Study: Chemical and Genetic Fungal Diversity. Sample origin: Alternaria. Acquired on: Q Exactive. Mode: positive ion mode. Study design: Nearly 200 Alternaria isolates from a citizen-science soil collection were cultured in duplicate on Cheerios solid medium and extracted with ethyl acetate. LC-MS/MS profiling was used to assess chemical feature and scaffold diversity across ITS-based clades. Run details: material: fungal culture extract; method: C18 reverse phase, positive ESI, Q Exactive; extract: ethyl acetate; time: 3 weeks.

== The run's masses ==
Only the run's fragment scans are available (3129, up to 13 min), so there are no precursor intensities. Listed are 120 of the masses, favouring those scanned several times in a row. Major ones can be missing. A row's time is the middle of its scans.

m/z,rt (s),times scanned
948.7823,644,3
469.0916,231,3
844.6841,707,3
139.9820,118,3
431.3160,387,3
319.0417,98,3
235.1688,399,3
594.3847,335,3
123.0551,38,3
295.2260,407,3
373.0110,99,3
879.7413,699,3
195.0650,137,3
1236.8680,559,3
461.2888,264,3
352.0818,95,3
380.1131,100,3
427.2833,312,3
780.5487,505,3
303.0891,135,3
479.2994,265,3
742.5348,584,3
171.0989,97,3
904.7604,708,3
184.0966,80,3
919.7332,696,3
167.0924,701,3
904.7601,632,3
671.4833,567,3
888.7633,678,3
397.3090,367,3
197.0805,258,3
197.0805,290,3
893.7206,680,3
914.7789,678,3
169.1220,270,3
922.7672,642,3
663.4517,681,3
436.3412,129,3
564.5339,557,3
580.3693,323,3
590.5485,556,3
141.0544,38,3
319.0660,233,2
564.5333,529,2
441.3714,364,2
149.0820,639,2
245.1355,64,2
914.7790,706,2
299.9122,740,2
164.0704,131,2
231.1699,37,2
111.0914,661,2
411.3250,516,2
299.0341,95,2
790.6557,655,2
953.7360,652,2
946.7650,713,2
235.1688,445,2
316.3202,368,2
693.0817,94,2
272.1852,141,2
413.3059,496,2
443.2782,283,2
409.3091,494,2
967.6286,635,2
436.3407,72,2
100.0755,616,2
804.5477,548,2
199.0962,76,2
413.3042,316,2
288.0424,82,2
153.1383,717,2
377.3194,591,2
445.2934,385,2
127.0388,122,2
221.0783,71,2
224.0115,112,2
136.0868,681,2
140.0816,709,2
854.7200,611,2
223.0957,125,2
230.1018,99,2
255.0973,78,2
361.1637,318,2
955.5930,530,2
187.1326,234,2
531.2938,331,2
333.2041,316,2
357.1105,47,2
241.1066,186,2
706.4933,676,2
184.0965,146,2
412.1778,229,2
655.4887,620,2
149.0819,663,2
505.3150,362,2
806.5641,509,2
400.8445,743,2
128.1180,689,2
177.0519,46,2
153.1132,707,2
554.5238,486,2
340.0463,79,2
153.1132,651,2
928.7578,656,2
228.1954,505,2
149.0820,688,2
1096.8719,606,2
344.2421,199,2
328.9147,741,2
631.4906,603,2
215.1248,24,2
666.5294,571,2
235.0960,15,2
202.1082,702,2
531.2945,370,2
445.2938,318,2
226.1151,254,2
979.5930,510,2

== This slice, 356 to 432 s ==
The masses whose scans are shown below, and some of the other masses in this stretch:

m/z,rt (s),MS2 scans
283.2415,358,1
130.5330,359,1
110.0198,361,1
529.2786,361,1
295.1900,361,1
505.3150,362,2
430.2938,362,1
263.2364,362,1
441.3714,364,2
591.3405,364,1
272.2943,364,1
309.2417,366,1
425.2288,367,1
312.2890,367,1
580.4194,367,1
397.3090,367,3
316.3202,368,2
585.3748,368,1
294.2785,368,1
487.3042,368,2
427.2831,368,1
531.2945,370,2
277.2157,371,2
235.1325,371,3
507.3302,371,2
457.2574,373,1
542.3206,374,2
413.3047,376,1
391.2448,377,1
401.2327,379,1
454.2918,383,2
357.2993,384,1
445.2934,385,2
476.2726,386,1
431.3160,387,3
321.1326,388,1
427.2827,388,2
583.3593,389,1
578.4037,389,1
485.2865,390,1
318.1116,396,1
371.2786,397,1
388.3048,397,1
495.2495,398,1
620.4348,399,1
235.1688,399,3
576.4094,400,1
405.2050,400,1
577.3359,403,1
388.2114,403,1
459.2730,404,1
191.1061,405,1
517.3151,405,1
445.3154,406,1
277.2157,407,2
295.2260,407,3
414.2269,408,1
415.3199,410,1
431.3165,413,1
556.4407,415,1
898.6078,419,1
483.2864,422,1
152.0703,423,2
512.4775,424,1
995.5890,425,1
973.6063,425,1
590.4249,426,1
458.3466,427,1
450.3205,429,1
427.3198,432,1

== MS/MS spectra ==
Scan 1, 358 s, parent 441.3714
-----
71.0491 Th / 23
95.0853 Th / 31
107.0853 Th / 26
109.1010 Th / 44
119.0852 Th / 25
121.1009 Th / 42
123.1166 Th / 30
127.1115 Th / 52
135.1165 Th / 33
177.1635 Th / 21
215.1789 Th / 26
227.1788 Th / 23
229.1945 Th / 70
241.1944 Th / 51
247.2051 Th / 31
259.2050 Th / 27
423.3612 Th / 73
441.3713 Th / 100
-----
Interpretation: Ion formula C30H49O2+; adduct and structure open.
Annotated peaks:
  71.0491 C4H7O+
  95.0853 C7H11+
  107.0853 C8H11+
  109.1010 C8H13+
  119.0852 C9H11+
  123.1166 C9H15+
  127.1115 C8H15O+
  135.1165 C10H15+
  177.1635 C13H21+
  215.1789 C16H23+
  227.1788 C17H23+
  229.1945 C17H25+
  241.1944 C18H25+
  247.2051 C17H27O+
  259.2050 C18H27O+
  423.3612 C30H47O+ (H2O lost)
  441.3713 precursor

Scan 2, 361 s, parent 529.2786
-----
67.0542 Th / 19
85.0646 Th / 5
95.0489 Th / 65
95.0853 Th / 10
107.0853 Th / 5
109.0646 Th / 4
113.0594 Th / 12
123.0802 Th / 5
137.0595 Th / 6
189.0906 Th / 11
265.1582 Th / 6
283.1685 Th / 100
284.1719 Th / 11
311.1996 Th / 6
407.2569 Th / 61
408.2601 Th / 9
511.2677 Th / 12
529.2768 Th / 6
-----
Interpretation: Ion formula C30H41O8+; adduct and structure open. Class: Steroids and steroid derivatives.
Annotated peaks:
  67.0542 C5H7+
  85.0646 C5H9O+
  95.0489 C6H7O+
  95.0853 C7H11+
  107.0853 C8H11+
  109.0646 C7H9O+
  113.0594 C6H9O2+
  123.0802 C8H11O+
  137.0595 C8H9O2+
  189.0906 C12H13O2+
  265.1582 C19H21O+
  283.1685 C19H23O2+
  311.1996 C21H27O2+
  407.2569 C27H35O3+
  511.2677 C30H39O7+ (H2O lost)
  529.2768 precursor

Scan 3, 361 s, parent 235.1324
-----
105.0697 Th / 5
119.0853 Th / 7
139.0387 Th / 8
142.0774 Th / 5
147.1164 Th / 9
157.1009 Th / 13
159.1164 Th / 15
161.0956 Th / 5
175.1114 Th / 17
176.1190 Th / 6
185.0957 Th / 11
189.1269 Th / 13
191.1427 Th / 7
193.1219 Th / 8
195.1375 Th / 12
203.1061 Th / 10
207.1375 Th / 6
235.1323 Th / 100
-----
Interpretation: Ion formula C14H19O3+; adduct and structure open. Class: Pyrans.
Annotated peaks:
  105.0697 C8H9+
  119.0853 C9H11+
  139.0387 C7H7O3+ (C7H12 lost)
  142.0774 C11H10+•
  147.1164 C11H15+ (C3H4O3 lost)
  157.1009 C12H13+ (C2H6O3 lost)
  159.1164 C12H15+ (C2H4O3 lost)
  161.0956 C11H13O+ (C3H6O2 lost)
  175.1114 C12H15O+ (C2H4O2 lost)
  176.1190 C12H16O+•
  185.0957 C13H13O+
  189.1269 C13H17O+ (CH2O2 lost)
  191.1427 C13H19O+ (CO2 lost)
  193.1219 C12H17O2+ (C2H2O lost)
  203.1061 C13H15O2+ (CH4O lost)
  207.1375 C13H19O2+ (CO lost)
  235.1323 precursor

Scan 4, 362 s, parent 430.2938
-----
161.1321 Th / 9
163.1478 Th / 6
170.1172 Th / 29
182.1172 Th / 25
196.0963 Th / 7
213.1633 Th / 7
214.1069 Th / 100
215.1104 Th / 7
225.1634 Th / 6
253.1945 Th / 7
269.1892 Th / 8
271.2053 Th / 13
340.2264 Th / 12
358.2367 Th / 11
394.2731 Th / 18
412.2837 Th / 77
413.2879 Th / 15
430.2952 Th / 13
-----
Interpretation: Level 2: C26H39NO4 | [M+H]+ | CCC(C)c1c(O)c(C(=O)C2C3C(C)CC(C)CC3C=CC2C2(C)OC2C)c(O)n1C.
Annotated peaks:
  161.1321 C12H17+
  163.1478 C12H19+
  170.1172 C9H16NO2+ (*c1c(O)c(C(C)CC)n(C)c1O)
  182.1172 C10H16NO2+
  196.0963 C10H14NO3+ (*C(=O)c1c(O)c(C(C)CC)n(C)c1O)
  213.1633 C16H21+
  214.1069 C10H16NO4+
  225.1634 C17H21+
  340.2264 C22H30NO2+ (C4H10O2 lost)
  358.2367 C22H32NO3+ (*C1C=CC2CC(C)CC(C)C2C1C(=O)c1c(O)c(C(C)CC)n(C)c1O)
  394.2731 C26H36NO2+ (2 H2O lost)
  412.2837 C26H38NO3+ (H2O lost)
  430.2952 precursor

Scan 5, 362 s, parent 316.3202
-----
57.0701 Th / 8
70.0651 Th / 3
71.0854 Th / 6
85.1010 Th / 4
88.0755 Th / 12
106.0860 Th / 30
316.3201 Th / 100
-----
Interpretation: Ion formula C19H42NO2+; adduct and structure open.
Annotated peaks:
  57.0701 C4H9+
  71.0854 C5H11+
  85.1010 C6H13+
  316.3201 precursor

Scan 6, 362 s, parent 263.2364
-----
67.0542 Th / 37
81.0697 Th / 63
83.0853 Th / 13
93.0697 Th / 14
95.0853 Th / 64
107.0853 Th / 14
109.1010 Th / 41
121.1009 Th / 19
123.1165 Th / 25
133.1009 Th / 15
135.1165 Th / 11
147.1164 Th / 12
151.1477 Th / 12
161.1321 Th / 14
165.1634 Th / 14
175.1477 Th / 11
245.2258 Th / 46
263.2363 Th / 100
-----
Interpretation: Ion formula C18H31O+; adduct and structure open.
Annotated peaks:
  67.0542 C5H7+
  81.0697 C6H9+
  83.0853 C6H11+
  93.0697 C7H9+
  95.0853 C7H11+
  107.0853 C8H11+
  109.1010 C8H13+
  123.1165 C9H15+
  133.1009 C10H13+
  135.1165 C10H15+
  147.1164 C11H15+
  151.1477 C11H19+
  161.1321 C12H17+
  165.1634 C12H21+ (C6H10O lost)
  175.1477 C13H19+ (C5H12O lost)
  245.2258 C18H29+ (H2O lost)
  263.2363 precursor

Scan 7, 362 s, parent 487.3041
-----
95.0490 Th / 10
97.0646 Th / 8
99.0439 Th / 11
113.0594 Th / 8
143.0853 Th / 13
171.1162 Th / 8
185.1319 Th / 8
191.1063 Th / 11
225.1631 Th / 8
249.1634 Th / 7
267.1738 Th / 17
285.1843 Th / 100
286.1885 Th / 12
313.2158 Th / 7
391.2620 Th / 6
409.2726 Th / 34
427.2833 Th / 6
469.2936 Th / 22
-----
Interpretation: Ion formula C29H43O6+; adduct and structure open.
Annotated peaks:
  95.0490 C6H7O+
  97.0646 C6H9O+
  99.0439 C5H7O2+
  113.0594 C6H9O2+
  143.0853 C11H11+
  171.1162 C13H15+
  185.1319 C14H17+
  191.1063 C12H15O2+
  225.1631 C17H21+
  249.1634 C19H21+
  267.1738 C19H23O+
  285.1843 C19H25O2+
  313.2158 C21H29O2+
  391.2620 C27H35O2+
  409.2726 C27H37O3+ (C2H6O3 lost)
  427.2833 C27H39O4+ (C2H4O2 lost)
  469.2936 C29H41O5+ (H2O lost)

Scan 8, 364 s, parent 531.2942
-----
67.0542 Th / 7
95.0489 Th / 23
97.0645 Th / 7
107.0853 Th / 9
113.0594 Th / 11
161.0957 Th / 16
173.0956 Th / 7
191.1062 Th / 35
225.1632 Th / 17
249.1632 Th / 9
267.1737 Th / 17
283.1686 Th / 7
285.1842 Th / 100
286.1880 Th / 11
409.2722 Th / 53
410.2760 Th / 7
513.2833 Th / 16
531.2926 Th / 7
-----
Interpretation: Ion formula C30H43O8+; adduct and structure open.
Annotated peaks:
  67.0542 C5H7+
  95.0489 C6H7O+
  97.0645 C6H9O+
  107.0853 C8H11+
  113.0594 C6H9O2+
  161.0957 C11H13O+
  173.0956 C12H13O+
  191.1062 C12H15O2+
  225.1632 C17H21+
  249.1632 C19H21+
  267.1737 C19H23O+
  283.1686 C19H23O2+
  285.1842 C19H25O2+
  409.2722 C27H37O3+
  513.2833 C30H41O7+ (H2O lost)
  531.2926 precursor

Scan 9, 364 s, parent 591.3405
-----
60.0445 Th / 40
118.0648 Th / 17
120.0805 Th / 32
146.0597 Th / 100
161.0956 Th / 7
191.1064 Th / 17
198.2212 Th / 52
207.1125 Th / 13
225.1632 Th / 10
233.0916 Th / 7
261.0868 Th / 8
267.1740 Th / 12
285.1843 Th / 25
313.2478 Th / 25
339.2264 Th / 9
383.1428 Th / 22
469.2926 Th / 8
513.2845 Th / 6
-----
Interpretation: Tentative formulas, best first: C35H47N2O6+, score 0.08. Small ions: 120.0805 C8H10N+, 118.0648 C8H8N+, 60.0445 C2H6NO+. Often a marker: 120.0805 (phenylalanine immonium); isomers are possible.

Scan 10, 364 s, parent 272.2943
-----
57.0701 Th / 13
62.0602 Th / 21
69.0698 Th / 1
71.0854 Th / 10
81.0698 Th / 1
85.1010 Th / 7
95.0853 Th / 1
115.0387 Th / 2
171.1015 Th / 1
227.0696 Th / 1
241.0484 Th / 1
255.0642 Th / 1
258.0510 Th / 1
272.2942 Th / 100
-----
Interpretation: C17H38NO+; most likely C17H37NO as [M+H]+. No structure assigned.
Ranked candidates for C17H37NO [M+H]+:
  0.12 CCCCCCCCCCCCCC(C)NCCO (in silico)
  0.10 2-pentadecoxyethanamine, CCCCCCCCCCCCCCCOCCN
  0.78 not listed
Annotated peaks:
  57.0701 C4H9+
  62.0602 C2H8NO+
  71.0854 C5H11+
  81.0698 C6H9+
  85.1010 C6H13+
  95.0853 C7H11+
  272.2942 precursor

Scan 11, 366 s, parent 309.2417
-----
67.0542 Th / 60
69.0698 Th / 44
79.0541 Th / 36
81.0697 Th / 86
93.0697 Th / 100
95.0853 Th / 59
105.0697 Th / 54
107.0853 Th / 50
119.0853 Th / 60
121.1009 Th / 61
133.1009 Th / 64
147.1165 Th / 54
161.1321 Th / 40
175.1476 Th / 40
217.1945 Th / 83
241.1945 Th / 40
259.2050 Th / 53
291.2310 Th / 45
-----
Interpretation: Ion formula C19H33O3+; adduct and structure open.
Annotated peaks:
  67.0542 C5H7+
  69.0698 C5H9+
  79.0541 C6H7+
  81.0697 C6H9+
  93.0697 C7H9+
  95.0853 C7H11+
  105.0697 C8H9+
  107.0853 C8H11+
  119.0853 C9H11+
  133.1009 C10H13+
  147.1165 C11H15+
  161.1321 C12H17+
  175.1476 C13H19+
  217.1945 C16H25+ (C3H8O3 lost)
  241.1945 C18H25+
  259.2050 C18H27O+
  291.2310 C19H31O2+ (H2O lost)

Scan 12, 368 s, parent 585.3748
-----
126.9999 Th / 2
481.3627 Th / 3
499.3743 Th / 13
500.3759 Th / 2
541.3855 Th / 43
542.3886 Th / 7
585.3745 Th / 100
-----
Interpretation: C33H54NaO7+; most likely C33H54O7 as [M+Na]+. No structure assigned.
Annotated peaks:
  126.9999 C3H4NaO4+
  481.3627 C30H50NaO3+
  499.3743 C30H52NaO4+ (C3H2O3 lost)
  541.3855 C32H54NaO5+ (CO2 lost)
  585.3745 precursor

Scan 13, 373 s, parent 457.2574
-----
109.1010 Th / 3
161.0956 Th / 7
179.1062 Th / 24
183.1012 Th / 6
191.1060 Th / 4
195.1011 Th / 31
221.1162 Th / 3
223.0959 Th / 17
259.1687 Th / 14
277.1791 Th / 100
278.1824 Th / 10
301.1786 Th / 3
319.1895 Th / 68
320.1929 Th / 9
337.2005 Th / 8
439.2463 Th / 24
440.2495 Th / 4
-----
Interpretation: Ion formula C27H37O6+; adduct and structure open.
Annotated peaks:
  161.0956 C11H13O+
  179.1062 C11H15O2+
  183.1012 C10H15O3+
  191.1060 C12H15O2+
  195.1011 C11H15O3+
  223.0959 C12H15O4+
  259.1687 C17H23O2+
  277.1791 C17H25O3+
  319.1895 C19H27O4+
  337.2005 C19H29O5+
  439.2463 C27H35O5+ (H2O lost)

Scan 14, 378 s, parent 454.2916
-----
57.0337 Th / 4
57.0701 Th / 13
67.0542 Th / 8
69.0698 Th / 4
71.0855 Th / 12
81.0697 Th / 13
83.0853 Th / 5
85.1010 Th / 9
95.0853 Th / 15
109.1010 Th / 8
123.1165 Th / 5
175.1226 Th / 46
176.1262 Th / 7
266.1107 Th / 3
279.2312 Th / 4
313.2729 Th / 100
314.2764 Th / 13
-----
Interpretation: Fragments are those of a lysophosphatidylethanolamine. Mass fits LPE 16:0, C21H44NO7P, as [M+H]+.
Annotated peaks:
  57.0337 C3H5O+
  57.0701 C4H9+
  67.0542 C5H7+
  71.0855 C5H11+
  81.0697 C6H9+
  83.0853 C6H11+
  85.1010 C6H13+
  95.0853 C7H11+
  109.1010 C8H13+
  123.1165 C9H15+
  313.2729 C19H37O3+

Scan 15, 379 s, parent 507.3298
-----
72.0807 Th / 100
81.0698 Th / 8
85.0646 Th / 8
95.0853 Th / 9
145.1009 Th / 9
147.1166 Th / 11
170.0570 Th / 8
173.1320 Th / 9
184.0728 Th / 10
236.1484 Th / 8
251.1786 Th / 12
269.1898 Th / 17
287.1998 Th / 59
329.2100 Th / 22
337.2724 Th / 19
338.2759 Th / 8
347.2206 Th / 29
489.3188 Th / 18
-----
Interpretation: C29H47O7+; most likely C29H46O7 as [M+H]+. No structure assigned.
Annotated peaks:
  81.0698 C6H9+
  85.0646 C5H9O+
  95.0853 C7H11+
  145.1009 C11H13+
  147.1166 C11H15+
  173.1320 C13H17+
  251.1786 C19H23+
  269.1898 C19H25O+
  287.1998 C19H27O2+
  329.2100 C21H29O3+
  337.2724 C21H37O3+
  347.2206 C21H31O4+
  489.3188 C29H45O6+ (H2O lost)

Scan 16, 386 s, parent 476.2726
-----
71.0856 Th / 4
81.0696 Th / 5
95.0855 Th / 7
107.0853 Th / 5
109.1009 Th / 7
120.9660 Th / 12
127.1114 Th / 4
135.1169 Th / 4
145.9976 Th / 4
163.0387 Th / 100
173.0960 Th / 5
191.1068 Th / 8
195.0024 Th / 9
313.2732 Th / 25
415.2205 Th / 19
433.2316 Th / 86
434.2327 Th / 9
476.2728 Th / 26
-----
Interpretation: Comes out with scan 14, and together they fit one molecule, C21H44NO7P, as [M+H]+ there and [M+Na]+ here. A weak lead: LPE 16:0, C21H44NO7P, [M+Na]+.
Annotated peaks:
  81.0696 C6H9+
  95.0855 C7H11+
  107.0853 C8H11+
  109.1009 C8H13+
  127.1114 C8H15O+
  145.9976 C2H6NNaO3P+
  163.0387 C9H7O3+
  173.0960 C12H13O+
  191.1068 C12H15O2+
  195.0024 C3H9NaO6P+
  313.2732 C19H37O3+
  415.2205 C19H37NaO6P+ (C2H7NO lost)
  433.2316 C19H39NaO7P+ (C2H5N lost)
  476.2728 precursor

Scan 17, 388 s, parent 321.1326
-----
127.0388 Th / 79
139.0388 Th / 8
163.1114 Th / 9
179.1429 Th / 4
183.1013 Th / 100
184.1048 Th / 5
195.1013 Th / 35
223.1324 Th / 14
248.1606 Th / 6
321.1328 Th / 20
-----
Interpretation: C17H21O6+; most likely C17H20O6 as [M+H]+. No structure assigned.
Annotated peaks:
  127.0388 C6H7O3+
  139.0388 C7H7O3+
  163.1114 C11H15O+
  183.1013 C10H15O3+
  195.1013 C11H15O3+
  223.1324 C13H19O3+ (C4H2O3 lost)
  321.1328 precursor

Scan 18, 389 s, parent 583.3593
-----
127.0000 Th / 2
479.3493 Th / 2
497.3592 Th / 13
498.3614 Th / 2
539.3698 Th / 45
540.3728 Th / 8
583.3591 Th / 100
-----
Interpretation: C33H52NaO7+; most likely C33H52O7 as [M+Na]+. No structure assigned.
Annotated peaks:
  127.0000 C3H4NaO4+
  497.3592 C30H50NaO4+ (C3H2O3 lost)
  539.3698 C32H52NaO5+ (CO2 lost)
  583.3591 precursor

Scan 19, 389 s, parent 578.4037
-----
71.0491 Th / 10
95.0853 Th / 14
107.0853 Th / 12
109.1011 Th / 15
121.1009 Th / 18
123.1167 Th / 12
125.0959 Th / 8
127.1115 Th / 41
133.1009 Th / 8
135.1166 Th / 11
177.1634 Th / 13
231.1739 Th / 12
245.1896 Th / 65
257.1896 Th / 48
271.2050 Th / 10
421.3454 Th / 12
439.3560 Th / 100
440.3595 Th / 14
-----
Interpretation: Elutes with scan 18, and the two masses fit one molecule, C33H52O7, as [M+Na]+ there and [M+NH4]+ here. The ion is then C33H56NO7+.
Annotated peaks:
  71.0491 C4H7O+
  95.0853 C7H11+
  107.0853 C8H11+
  109.1011 C8H13+
  123.1167 C9H15+
  125.0959 C8H13O+
  127.1115 C8H15O+
  133.1009 C10H13+
  135.1166 C10H15+
  177.1634 C13H21+
  231.1739 C16H23O+
  245.1896 C17H25O+
  257.1896 C18H25O+
  271.2050 C19H27O+
  421.3454 C30H45O+
  439.3560 C30H47O2+

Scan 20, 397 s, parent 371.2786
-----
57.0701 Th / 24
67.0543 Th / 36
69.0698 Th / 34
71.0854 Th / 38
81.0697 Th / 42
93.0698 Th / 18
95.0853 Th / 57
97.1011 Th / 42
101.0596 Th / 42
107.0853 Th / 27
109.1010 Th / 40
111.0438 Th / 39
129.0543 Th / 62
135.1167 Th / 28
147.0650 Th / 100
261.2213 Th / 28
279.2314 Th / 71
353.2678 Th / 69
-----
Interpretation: Probably MG 18:2;O, C21H38O5, as [M+H]+.
Annotated peaks:
  57.0701 C4H9+
  67.0543 C5H7+
  69.0698 C5H9+
  71.0854 C5H11+
  81.0697 C6H9+
  93.0698 C7H9+
  95.0853 C7H11+
  97.1011 C7H13+
  101.0596 C5H9O2+
  107.0853 C8H11+
  109.1010 C8H13+
  111.0438 C6H7O2+
  129.0543 C6H9O3+
  135.1167 C10H15+
  147.0650 C6H11O4+
  261.2213 C18H29O+
  279.2314 C18H31O2+ (C3H8O3 lost)
  353.2678 C21H37O4+ (H2O lost)

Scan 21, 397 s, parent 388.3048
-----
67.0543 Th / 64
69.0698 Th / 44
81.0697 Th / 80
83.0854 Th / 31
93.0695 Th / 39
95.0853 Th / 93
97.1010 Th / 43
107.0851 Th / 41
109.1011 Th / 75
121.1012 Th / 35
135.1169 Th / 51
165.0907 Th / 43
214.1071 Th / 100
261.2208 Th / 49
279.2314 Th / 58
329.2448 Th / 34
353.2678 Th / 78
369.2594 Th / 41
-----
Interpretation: Appears at about the same time as scan 20, and together they fit one molecule, C21H38O5, as [M+H]+ there and [M+NH4]+ here. The ion is then C21H42NO5+.
Annotated peaks:
  67.0543 C5H7+
  69.0698 C5H9+
  81.0697 C6H9+
  83.0854 C6H11+
  93.0695 C7H9+
  95.0853 C7H11+
  97.1010 C7H13+
  107.0851 C8H11+
  109.1011 C8H13+
  135.1169 C10H15+
  165.0907 C10H13O2+
  261.2208 C18H29O+
  279.2314 C18H31O2+
  353.2678 C21H37O4+ (H2O + NH3 lost)

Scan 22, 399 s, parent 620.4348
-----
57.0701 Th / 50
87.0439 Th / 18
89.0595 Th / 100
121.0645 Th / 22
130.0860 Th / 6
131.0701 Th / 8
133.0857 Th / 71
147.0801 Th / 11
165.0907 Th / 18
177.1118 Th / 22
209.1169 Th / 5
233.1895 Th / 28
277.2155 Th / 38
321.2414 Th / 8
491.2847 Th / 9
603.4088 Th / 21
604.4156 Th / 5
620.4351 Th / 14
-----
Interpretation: Ion formula C32H62NO10+; adduct and structure open.
Annotated peaks:
  57.0701 C4H9+
  87.0439 C4H7O2+
  89.0595 C4H9O2+
  121.0645 C8H9O+
  131.0701 C6H11O3+
  133.0857 C6H13O3+
  147.0801 C10H11O+
  165.0907 C10H13O2+
  177.1118 C8H17O4+
  209.1169 C12H17O3+
  233.1895 C16H25O+
  277.2155 C18H29O2+
  321.2414 C20H33O3+
  491.2847 C24H43O10+
  603.4088 C32H59O10+ (NH3 lost)
  620.4351 precursor

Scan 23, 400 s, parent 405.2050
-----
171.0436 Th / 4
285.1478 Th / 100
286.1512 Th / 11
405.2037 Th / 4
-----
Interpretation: C26H29O4+; most likely C26H28O4 as [M+H]+. No structure assigned.
Annotated peaks:
  171.0436 C11H7O2+
  285.1478 C18H21O3+
  405.2037 precursor

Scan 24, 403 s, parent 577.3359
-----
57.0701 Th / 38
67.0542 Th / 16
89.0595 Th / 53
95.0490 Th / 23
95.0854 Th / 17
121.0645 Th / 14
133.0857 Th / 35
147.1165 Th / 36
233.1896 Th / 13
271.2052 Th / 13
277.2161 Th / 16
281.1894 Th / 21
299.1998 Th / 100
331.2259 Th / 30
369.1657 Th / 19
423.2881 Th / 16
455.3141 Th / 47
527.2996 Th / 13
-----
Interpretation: C32H49O9+; most likely C32H48O9 as [M+H]+. No structure assigned.
Annotated peaks:
  57.0701 C4H9+
  67.0542 C5H7+
  95.0490 C6H7O+
  95.0854 C7H11+
  121.0645 C8H9O+
  147.1165 C11H15+
  233.1896 C16H25O+
  271.2052 C19H27O+
  277.2161 C18H29O2+
  281.1894 C20H25O+
  299.1998 C20H27O2+
  331.2259 C21H31O3+
  423.2881 C28H39O3+
  455.3141 C29H43O4+
  527.2996 C31H43O7+

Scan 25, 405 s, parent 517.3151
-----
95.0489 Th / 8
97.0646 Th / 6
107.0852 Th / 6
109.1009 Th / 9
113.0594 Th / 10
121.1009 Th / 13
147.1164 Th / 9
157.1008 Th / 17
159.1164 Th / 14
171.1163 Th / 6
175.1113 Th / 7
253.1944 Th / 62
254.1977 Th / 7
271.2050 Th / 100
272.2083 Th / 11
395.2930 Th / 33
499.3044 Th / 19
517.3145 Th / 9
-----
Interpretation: Ion formula C30H45O7+; adduct and structure open.
Annotated peaks:
  95.0489 C6H7O+
  97.0646 C6H9O+
  107.0852 C8H11+
  109.1009 C8H13+
  113.0594 C6H9O2+
  147.1164 C11H15+
  157.1008 C12H13+
  159.1164 C12H15+
  171.1163 C13H15+
  175.1113 C12H15O+
  253.1944 C19H25+
  271.2050 C19H27O+
  395.2930 C27H39O2+
  499.3044 C30H43O6+ (H2O lost)
  517.3145 precursor

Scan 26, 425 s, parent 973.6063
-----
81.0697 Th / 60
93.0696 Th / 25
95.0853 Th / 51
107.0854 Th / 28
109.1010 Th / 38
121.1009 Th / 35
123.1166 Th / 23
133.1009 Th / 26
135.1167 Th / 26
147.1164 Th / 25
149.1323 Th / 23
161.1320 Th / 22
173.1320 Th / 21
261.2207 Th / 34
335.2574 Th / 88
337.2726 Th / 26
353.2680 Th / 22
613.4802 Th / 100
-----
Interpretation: Small ions: 173.1320 C13H17+, 161.1320 C12H17+, 149.1323 C11H17+, 147.1164 C11H15+, 135.1167 C10H15+, 133.1009 C10H13+, 123.1166 C9H15+, 109.1010 C8H13+, 107.0854 C8H11+, 95.0853 C7H11+, 93.0696 C7H9+, 81.0697 C6H9+.

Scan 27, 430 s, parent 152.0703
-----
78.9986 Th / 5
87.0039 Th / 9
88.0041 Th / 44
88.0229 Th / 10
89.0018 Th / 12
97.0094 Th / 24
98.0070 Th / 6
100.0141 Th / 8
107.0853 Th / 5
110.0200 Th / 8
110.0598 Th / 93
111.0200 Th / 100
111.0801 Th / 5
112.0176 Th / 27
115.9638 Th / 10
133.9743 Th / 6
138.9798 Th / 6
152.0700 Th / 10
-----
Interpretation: Ion formula probably C8H10NO2+. Much of the strong signal is not assigned to this ion.

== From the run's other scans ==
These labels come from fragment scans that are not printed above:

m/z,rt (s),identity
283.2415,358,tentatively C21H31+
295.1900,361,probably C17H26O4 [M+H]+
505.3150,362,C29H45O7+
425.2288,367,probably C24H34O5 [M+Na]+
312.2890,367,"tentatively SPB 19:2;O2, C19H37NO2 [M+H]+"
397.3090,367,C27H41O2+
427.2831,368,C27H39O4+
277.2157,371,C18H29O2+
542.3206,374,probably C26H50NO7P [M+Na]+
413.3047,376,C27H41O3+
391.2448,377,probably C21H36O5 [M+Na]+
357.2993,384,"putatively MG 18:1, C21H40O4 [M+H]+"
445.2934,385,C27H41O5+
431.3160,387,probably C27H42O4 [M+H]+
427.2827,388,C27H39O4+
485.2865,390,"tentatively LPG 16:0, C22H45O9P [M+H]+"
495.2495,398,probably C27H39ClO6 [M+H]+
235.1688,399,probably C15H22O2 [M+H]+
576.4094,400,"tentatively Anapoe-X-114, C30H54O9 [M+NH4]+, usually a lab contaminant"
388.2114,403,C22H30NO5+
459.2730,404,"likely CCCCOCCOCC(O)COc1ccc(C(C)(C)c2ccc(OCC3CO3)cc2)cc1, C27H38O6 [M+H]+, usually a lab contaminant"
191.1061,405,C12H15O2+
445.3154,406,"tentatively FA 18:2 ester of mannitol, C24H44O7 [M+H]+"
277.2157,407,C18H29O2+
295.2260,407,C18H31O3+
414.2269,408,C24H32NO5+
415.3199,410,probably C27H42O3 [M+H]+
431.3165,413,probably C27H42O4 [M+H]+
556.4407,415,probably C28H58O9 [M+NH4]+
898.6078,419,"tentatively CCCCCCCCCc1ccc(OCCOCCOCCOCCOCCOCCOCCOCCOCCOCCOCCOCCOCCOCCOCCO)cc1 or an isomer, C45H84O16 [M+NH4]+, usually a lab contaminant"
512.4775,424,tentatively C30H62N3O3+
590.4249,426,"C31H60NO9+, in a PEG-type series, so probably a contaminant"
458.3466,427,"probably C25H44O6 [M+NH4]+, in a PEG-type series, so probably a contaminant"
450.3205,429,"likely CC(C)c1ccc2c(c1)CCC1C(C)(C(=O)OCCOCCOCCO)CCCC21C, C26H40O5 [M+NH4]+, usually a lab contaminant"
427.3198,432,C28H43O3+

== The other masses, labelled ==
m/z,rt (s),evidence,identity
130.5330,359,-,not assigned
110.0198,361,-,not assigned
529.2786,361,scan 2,C30H41O8+
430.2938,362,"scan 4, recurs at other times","putatively CCC(C)c1c(O)c(C(=O)C2C3C(C)CC(C)CC3C=CC2C2(C)OC2C)c(O)n1C, C26H39NO4 [M+H]+ (perhaps background, or a peak's tail)"
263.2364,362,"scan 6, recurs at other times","C18H31O+ (perhaps background, or a peak's tail)"
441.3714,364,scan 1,C30H49O2+
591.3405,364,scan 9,not assigned
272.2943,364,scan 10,probably C17H37NO [M+H]+
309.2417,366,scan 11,C19H33O3+
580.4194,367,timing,probably [M+NH4]+ of the molecule that gives 585.3748 (C33H54O7)
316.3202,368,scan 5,C19H42NO2+
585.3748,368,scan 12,probably C33H54O7 [M+Na]+
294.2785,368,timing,probably [M+H-H2O]+ of the molecule that gives 312.2890 (tentatively SPB 19:2;O2)
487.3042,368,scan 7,C29H43O6+
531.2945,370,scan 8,C30H43O8+
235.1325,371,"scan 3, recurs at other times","C14H19O3+ (perhaps background, or a peak's tail)"
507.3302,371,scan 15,probably C29H46O7 [M+H]+
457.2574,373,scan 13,C27H37O6+
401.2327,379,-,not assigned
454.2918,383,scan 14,"LPE 16:0, C21H44NO7P [M+H]+"
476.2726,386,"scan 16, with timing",probably [M+Na]+ of the molecule that gives 454.2918 (LPE 16:0)
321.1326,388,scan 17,probably C17H20O6 [M+H]+
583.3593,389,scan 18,probably C33H52O7 [M+Na]+
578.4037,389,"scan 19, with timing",probably [M+NH4]+ of the molecule that gives 583.3593 (C33H52O7)
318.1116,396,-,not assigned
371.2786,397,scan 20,"likely MG 18:2;O, C21H38O5 [M+H]+"
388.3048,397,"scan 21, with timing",probably [M+NH4]+ of the molecule that gives 371.2786 (likely MG 18:2;O)
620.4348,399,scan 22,"C32H62NO10+, in a PEG-type series, so probably a contaminant"
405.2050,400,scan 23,probably C26H28O4 [M+H]+
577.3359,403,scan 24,probably C32H48O9 [M+H]+
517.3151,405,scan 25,C30H45O7+
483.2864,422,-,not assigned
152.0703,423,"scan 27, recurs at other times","tentatively C8H10NO2+ (the spectrum may be mixed) (perhaps background, or a peak's tail)"
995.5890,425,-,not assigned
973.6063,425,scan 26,not assigned

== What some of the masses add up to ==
- At 367 s, 2 masses probably come from one molecule, tentatively SPB 19:2;O2 (C19H37NO2): 312.2890 [M+H]+ and 294.2785 [M+H-H2O]+.
- At 368 s, 2 masses probably come from one molecule, C33H54O7: 585.3748 [M+Na]+ and 580.4194 [M+NH4]+.
- At 383 s, 2 masses probably come from one molecule, LPE 16:0 (C21H44NO7P): 454.2918 [M+H]+ and 476.2726 [M+Na]+.
- At 389 s, 2 masses probably come from one molecule, C33H52O7: 583.3593 [M+Na]+ and 578.4037 [M+NH4]+.
- At 397 s, 2 masses probably come from one molecule, likely MG 18:2;O (C21H38O5): 371.2786 [M+H]+ and 388.3048 [M+NH4]+.